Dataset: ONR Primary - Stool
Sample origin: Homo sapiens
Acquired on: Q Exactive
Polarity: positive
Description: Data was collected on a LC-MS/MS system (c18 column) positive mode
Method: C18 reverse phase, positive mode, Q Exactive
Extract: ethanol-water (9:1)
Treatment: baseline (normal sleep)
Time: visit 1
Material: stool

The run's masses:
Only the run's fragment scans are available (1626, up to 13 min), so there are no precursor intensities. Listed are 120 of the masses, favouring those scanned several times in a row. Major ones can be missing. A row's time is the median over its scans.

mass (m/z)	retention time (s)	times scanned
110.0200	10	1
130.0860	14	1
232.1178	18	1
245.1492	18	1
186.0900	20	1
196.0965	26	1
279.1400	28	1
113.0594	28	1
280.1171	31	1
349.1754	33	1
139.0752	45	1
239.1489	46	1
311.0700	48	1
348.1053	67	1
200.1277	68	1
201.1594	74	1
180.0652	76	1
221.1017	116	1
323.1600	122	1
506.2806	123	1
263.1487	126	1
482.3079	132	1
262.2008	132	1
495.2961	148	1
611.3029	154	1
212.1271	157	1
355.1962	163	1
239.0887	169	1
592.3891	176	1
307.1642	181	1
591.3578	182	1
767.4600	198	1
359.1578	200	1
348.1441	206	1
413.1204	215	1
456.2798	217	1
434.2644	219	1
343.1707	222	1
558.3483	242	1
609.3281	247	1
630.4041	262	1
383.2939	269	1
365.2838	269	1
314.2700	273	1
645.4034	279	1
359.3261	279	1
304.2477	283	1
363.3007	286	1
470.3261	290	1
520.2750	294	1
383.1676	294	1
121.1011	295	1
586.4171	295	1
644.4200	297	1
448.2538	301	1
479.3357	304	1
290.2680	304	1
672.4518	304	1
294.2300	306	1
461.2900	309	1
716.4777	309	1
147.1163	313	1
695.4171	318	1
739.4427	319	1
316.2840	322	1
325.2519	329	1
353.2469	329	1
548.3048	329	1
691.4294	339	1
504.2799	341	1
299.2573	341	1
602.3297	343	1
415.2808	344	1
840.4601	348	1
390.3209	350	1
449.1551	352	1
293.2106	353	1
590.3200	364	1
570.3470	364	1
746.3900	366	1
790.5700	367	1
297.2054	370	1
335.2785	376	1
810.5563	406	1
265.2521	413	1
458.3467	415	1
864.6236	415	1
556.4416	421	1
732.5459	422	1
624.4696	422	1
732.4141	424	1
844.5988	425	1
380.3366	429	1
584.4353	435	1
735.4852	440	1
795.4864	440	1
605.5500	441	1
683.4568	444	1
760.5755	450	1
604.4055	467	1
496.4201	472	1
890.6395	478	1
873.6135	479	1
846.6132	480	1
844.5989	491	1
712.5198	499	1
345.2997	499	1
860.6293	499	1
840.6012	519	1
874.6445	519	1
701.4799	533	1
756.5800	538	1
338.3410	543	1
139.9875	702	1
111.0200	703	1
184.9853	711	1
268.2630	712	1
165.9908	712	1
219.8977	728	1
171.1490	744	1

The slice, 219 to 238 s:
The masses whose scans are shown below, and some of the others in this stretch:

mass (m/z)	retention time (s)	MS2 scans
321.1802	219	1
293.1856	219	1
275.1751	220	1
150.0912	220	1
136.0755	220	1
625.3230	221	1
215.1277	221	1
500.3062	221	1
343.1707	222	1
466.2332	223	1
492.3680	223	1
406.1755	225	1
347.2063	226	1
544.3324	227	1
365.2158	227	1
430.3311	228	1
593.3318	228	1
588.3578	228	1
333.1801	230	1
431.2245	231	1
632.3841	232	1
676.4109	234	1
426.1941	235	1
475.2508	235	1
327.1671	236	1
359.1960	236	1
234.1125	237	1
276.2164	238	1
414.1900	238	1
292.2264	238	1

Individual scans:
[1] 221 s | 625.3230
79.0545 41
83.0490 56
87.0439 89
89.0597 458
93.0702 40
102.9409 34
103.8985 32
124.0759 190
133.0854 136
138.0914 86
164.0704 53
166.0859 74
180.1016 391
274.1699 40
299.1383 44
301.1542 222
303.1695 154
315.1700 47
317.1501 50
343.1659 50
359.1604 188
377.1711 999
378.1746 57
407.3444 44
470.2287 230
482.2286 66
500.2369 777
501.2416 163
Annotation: Likely formula C33H44N4O8 ([M+H]+, ion C33H45N4O8+). Likely class: Tetrapyrroles and derivatives.
Peak assignments:
  m/z 79.0545 C6H7+
  m/z 83.0490 C5H7O+
  m/z 87.0439 C4H7O2+
  m/z 93.0702 C7H9+
  m/z 124.0759 C7H10NO+
  m/z 138.0914 C8H12NO+
  m/z 164.0704 C9H10NO2+
  m/z 166.0859 C9H12NO2+
  m/z 180.1016 C10H14NO2+
  m/z 299.1383 C17H19N2O3+
  m/z 301.1542 C17H21N2O3+
  m/z 303.1695 C17H23N2O3+
  m/z 315.1700 C18H23N2O3+
  m/z 317.1501 C17H21N2O4+
  m/z 343.1659 C19H23N2O4+
  m/z 359.1604 C19H23N2O5+
  m/z 377.1711 C19H25N2O6+
  m/z 470.2287 C25H32N3O6+
  m/z 482.2286 C26H32N3O6+

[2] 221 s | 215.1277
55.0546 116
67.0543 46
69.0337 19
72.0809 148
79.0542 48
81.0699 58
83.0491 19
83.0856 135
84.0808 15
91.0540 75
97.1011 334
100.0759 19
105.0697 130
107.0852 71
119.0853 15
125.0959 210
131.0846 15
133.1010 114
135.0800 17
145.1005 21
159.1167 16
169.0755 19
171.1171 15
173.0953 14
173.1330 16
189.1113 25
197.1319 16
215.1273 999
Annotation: Ion formula C11H19O4+; adduct and structure open.
Possible structures (probability):
  16% Ethylene azelate, O=C1CCCCCCCC(=O)OCCO1 as [M+H]+
  8% 9-(2-hydroxyethoxy)-9-oxononanoic acid, O=C(O)CCCCCCCC(=O)OCCO as [M+H-H2O]+ (in silico)
  76% something else
Peak assignments:
  m/z 55.0546 C4H7+
  m/z 67.0543 C5H7+
  m/z 69.0337 C4H5O+
  m/z 79.0542 C6H7+
  m/z 81.0699 C6H9+
  m/z 83.0491 C5H7O+
  m/z 83.0856 C6H11+
  m/z 91.0540 C7H7+
  m/z 97.1011 C7H13+
  m/z 105.0697 C8H9+
  m/z 107.0852 C8H11+
  m/z 119.0853 C9H11+
  m/z 125.0959 C8H13O+
  m/z 131.0846 C10H11+
  m/z 135.0800 C9H11O+
  m/z 189.1113 C9H17O4+
  m/z 215.1273 C11H19O4+ (precursor)

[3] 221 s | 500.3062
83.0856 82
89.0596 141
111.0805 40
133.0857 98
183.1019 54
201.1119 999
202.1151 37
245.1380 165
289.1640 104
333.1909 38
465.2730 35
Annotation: Likely formula C22H42O11 ([M+NH4]+, ion C22H46NO11+).
Peak assignments:
  m/z 83.0856 C6H11+
  m/z 89.0596 C4H9O2+
  m/z 183.1019 C10H15O3+
  m/z 201.1119 C10H17O4+
  m/z 245.1380 C12H21O5+

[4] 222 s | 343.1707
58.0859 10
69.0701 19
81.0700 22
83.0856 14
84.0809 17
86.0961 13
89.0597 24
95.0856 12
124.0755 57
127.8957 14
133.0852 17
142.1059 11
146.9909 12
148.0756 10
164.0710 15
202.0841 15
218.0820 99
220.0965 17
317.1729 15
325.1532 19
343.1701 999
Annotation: By mass alone: 124.0755 C7H10NO+, 95.0856 C7H11+, 89.0597 C4H9O2+, 86.0961 C5H12N+, 84.0809 C5H10N+, 83.0856 C6H11+, 81.0700 C6H9+, 69.0701 C5H9+. Often a marker: 89.0597 (polyethylene glycol unit), 84.0809 (lysine or pipecolate immonium); isomers are possible.

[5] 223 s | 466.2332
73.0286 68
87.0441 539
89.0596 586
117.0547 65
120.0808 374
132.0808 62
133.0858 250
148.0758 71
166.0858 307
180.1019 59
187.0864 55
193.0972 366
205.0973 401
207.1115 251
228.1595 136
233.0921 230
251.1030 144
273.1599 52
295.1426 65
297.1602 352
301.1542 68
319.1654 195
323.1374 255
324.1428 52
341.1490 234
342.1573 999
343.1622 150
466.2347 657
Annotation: By mass alone: 132.0808 C9H10N+, 120.0808 C8H10N+, 117.0547 C5H9O3+, 89.0596 C4H9O2+, 87.0441 C4H7O2+, 73.0286 C3H5O2+. Often a marker: 120.0808 (phenylalanine immonium), 89.0596 (polyethylene glycol unit); isomers are possible.

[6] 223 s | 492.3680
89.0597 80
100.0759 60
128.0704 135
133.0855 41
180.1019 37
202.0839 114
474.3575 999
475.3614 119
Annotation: Likely formula C29H49NO5 ([M+H]+, ion C29H50NO5+).
Peak assignments:
  m/z 100.0759 C5H10NO+
  m/z 128.0704 C6H10NO2+
  m/z 474.3575 C29H48NO4+

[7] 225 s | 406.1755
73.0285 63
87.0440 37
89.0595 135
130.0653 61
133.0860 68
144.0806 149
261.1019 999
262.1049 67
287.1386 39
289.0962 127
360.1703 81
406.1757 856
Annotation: Likely formula C23H23N3O4 ([M+H]+, ion C23H24N3O4+).
Peak assignments:
  m/z 73.0285 C3H5O2+
  m/z 130.0653 C9H8N+
  m/z 144.0806 C10H10N+
  m/z 261.1019 C17H13N2O+
  m/z 289.0962 C18H13N2O2+
  m/z 360.1703 C22H22N3O2+
  m/z 406.1757 C23H24N3O4+ (precursor)

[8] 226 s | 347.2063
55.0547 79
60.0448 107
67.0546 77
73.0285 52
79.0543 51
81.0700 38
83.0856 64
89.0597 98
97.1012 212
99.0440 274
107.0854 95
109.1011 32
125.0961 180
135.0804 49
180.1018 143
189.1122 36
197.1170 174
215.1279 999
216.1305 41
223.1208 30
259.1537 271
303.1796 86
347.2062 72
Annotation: Likely formula C17H30O7 ([M+H]+, ion C17H31O7+).
Possible structures (probability):
  48% 1,4,7,10,13-pentaoxacyclodocosane-14,22-dione, O=C1CCCCCCCC(=O)OCCOCCOCCOCCO1 as [M+H]+
  10% bis[2-(2-hydroxyethoxy)ethyl] nonanedioate, O=C(CCCCCCCC(=O)OCCOCCO)OCCOCCO as [M+H-H2O]+
  42% something else
Peak assignments:
  m/z 55.0547 C4H7+
  m/z 67.0546 C5H7+
  m/z 73.0285 C3H5O2+
  m/z 79.0543 C6H7+
  m/z 83.0856 C6H11+
  m/z 89.0597 C4H9O2+
  m/z 97.1012 C7H13+
  m/z 99.0440 C5H7O2+
  m/z 107.0854 C8H11+
  m/z 125.0961 C8H13O+
  m/z 135.0804 C9H11O+
  m/z 197.1170 C11H17O3+
  m/z 215.1279 C11H19O4+
  m/z 259.1537 C13H23O5+
  m/z 303.1796 C15H27O6+
  m/z 347.2062 C17H31O7+ (precursor)

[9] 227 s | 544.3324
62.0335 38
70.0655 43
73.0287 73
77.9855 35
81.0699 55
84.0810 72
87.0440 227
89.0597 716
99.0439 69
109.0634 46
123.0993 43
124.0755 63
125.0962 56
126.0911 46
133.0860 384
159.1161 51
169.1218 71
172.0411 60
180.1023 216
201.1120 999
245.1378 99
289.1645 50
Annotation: Ion formula C24H50NO12+; adduct and structure open. This scan alone may not settle the call.
Peak assignments:
  m/z 73.0287 C3H5O2+
  m/z 81.0699 C6H9+
  m/z 87.0440 C4H7O2+
  m/z 89.0597 C4H9O2+
  m/z 99.0439 C5H7O2+
  m/z 125.0962 C8H13O+
  m/z 159.1161 C12H15+
  m/z 169.1218 C10H17O2+
  m/z 180.1023 C10H14NO2+
  m/z 201.1120 C10H17O4+
  m/z 245.1378 C12H21O5+
  m/z 289.1645 C14H25O6+

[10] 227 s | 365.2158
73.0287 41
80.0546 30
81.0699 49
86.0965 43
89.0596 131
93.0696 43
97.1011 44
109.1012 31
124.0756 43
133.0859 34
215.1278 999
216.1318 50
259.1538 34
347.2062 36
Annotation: Best ion formula, uncertain: C17H33O8+. This ion alone may not settle the call.
Peak assignments:
  m/z 73.0287 C3H5O2+
  m/z 81.0699 C6H9+
  m/z 89.0596 C4H9O2+
  m/z 93.0696 C7H9+
  m/z 97.1011 C7H13+
  m/z 215.1278 C11H19O4+

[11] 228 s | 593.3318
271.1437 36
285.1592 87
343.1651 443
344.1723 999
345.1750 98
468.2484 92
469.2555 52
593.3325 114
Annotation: Likely formula C33H44N4O6 ([M+H]+, ion C33H45N4O6+).
Possible structures for C33H44N4O6 [M+H]+ (probability):
  16% CCC1=C(C)C(Cc2[nH]c(C=C3N=C(CC4NC(=O)C(C)C4CC)C(C)=C3CCC(=O)O)c(CCC(=O)O)c2C)NC1=O (in silico)
  84% something else
Peak assignments:
  m/z 285.1592 C17H21N2O2+
  m/z 343.1651 C19H23N2O4+
  m/z 344.1723 C19H24N2O4+•
  m/z 468.2484 C26H34N3O5+
  m/z 593.3325 C33H45N4O6+ (precursor)

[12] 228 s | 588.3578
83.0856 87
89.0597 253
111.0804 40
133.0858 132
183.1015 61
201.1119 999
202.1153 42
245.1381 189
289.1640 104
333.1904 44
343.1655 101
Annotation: Likely formula C26H50O13 ([M+NH4]+, ion C26H54NO13+).
Possible structures for C26H50O13 [M+NH4]+ (probability):
  19% O=C(CCCCCCC(=O)OCCOCCOCCOCCOCCO)OCCOCCOCCOCCO (in silico)
  81% something else
Peak assignments:
  m/z 83.0856 C6H11+
  m/z 89.0597 C4H9O2+
  m/z 111.0804 C7H11O+
  m/z 183.1015 C10H15O3+
  m/z 201.1119 C10H17O4+
  m/z 245.1381 C12H21O5+
  m/z 289.1640 C14H25O6+

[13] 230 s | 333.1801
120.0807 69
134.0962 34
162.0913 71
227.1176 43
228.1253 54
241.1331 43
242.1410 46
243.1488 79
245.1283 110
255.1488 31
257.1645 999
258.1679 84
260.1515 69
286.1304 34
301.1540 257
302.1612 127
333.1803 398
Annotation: Likely formula C18H24N2O4 ([M+H]+, ion C18H25N2O4+).
Peak assignments:
  m/z 120.0807 C8H10N+
  m/z 162.0913 C10H12NO+
  m/z 227.1176 C14H15N2O+
  m/z 241.1331 C15H17N2O+
  m/z 243.1488 C15H19N2O+
  m/z 245.1283 C14H17N2O2+
  m/z 257.1645 C16H21N2O+
  m/z 301.1540 C17H21N2O3+
  m/z 333.1803 C18H25N2O4+ (precursor)

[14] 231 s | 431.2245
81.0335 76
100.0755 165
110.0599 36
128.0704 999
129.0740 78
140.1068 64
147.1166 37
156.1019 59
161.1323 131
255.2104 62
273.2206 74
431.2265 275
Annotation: By mass alone: 161.1323 C12H17+, 156.1019 C8H14NO2+, 140.1068 C8H14NO+, 128.0704 C6H10NO2+, 100.0755 C5H10NO+, 81.0335 C5H5O+.

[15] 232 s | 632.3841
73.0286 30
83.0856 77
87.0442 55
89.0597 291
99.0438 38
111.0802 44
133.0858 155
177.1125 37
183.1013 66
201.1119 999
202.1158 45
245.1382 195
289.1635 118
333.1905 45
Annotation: Likely formula C28H54O14 ([M+NH4]+, ion C28H58NO14+).
Possible structures for C28H54O14 [M+NH4]+ (probability):
  13% O=C(CCCCCCC(=O)OCCOCCOCCOCCOCCO)OCCOCCOCCOCCOCCO (in silico)
  6% O=C(O)CCCCCCC(=O)OCCOCCOCCOCCOCCOCCOCCOCCOCCOCCO (in silico)
  81% something else
Peak assignments:
  m/z 83.0856 C6H11+
  m/z 87.0442 C4H7O2+
  m/z 89.0597 C4H9O2+
  m/z 111.0802 C7H11O+
  m/z 183.1013 C10H15O3+
  m/z 201.1119 C10H17O4+
  m/z 245.1382 C12H21O5+
  m/z 289.1635 C14H25O6+
  m/z 333.1905 C16H29O7+

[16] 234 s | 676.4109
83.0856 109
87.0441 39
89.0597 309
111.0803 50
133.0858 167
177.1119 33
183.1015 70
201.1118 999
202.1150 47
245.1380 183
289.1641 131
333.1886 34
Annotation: Likely formula C30H58O15 ([M+NH4]+, ion C30H62NO15+).
Possible structures for C30H58O15 [M+NH4]+ (probability):
  7% O=C(O)CCCCCCC(=O)OCCOCCOCCOCCOCCOCCOCCOCCOCCOCCOCCO (in silico)
  4% O=C(CCCCCCC(=O)OCCOCCOCCOCCOCCOCCO)OCCOCCOCCOCCOCCO (in silico)
  89% something else
Peak assignments:
  m/z 83.0856 C6H11+
  m/z 89.0597 C4H9O2+
  m/z 111.0803 C7H11O+
  m/z 183.1015 C10H15O3+
  m/z 201.1118 C10H17O4+
  m/z 245.1380 C12H21O5+
  m/z 289.1641 C14H25O6+

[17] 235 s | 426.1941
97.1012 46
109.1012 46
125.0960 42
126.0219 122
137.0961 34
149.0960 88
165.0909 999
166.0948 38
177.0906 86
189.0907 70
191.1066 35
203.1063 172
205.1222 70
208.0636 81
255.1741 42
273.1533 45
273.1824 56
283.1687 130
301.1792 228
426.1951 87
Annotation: Likely formula C21H31NO6S ([M+H]+, ion C21H32NO6S+).
Peak assignments:
  m/z 97.1012 C7H13+
  m/z 109.1012 C8H13+
  m/z 125.0960 C8H13O+
  m/z 126.0219 C2H8NO3S+
  m/z 149.0960 C10H13O+
  m/z 165.0909 C10H13O2+
  m/z 177.0906 C11H13O2+
  m/z 189.0907 C12H13O2+
  m/z 203.1063 C13H15O2+
  m/z 205.1222 C13H17O2+
  m/z 208.0636 C7H14NO4S+
  m/z 255.1741 C18H23O+
  m/z 283.1687 C19H23O2+
  m/z 301.1792 C19H25O3+
  m/z 426.1951 C21H32NO6S+ (precursor)

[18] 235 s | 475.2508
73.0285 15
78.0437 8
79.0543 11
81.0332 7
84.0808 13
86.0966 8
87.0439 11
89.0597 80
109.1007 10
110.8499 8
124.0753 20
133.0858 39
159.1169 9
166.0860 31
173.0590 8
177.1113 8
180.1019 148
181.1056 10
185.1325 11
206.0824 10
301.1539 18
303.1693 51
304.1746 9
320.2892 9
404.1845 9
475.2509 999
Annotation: By mass alone: 159.1169 C12H15+, 124.0753 C7H10NO+, 109.1007 C8H13+, 89.0597 C4H9O2+, 87.0439 C4H7O2+, 86.0966 C5H12N+, 84.0808 C5H10N+, 79.0543 C6H7+, 73.0285 C3H5O2+. Often a marker: 89.0597 (polyethylene glycol unit); isomers are possible.

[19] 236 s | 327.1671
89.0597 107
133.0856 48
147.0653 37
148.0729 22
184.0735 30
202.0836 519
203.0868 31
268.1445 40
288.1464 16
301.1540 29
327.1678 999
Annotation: By mass alone: 147.0653 C6H11O4+, 89.0597 C4H9O2+. Often a marker: 89.0597 (polyethylene glycol unit); isomers are possible.

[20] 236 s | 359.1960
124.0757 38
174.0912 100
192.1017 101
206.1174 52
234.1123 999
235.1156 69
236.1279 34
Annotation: Ion formula C20H27N2O4+; adduct and structure open.
Peak assignments:
  m/z 174.0912 C11H12NO+
  m/z 192.1017 C11H14NO2+
  m/z 206.1174 C12H16NO2+
  m/z 234.1123 C13H16NO3+

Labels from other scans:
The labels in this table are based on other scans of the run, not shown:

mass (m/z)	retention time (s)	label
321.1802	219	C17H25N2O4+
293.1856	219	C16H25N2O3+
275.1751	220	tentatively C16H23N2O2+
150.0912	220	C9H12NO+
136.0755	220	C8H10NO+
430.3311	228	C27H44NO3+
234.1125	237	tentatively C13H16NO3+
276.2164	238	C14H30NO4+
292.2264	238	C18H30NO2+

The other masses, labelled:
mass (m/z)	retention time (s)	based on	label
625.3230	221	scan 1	probably C33H44N4O8 [M+H]+
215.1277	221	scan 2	C11H19O4+
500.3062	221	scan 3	probably C22H42O11 [M+NH4]+, in a PEG-type series, so probably a contaminant
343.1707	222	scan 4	unlabelled
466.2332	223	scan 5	unlabelled
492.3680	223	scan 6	probably C29H49NO5 [M+H]+
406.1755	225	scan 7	probably C23H23N3O4 [M+H]+
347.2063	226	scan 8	probably C17H30O7 [M+H]+
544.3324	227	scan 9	probably C24H50NO12+, in a PEG-type series, so probably a contaminant
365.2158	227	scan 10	tentatively C17H33O8+
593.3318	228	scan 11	probably C33H44N4O6 [M+H]+
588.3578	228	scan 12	probably C26H50O13 [M+NH4]+, in a PEG-type series, so probably a contaminant
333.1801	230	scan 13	probably C18H24N2O4 [M+H]+
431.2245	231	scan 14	unlabelled
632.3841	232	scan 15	probably C28H54O14 [M+NH4]+, in a PEG-type series, so probably a contaminant
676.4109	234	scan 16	probably C30H58O15 [M+NH4]+, in a PEG-type series, so probably a contaminant
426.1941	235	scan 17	probably C21H31NO6S [M+H]+
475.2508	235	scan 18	unlabelled
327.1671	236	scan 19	unlabelled
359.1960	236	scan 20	C20H27N2O4+
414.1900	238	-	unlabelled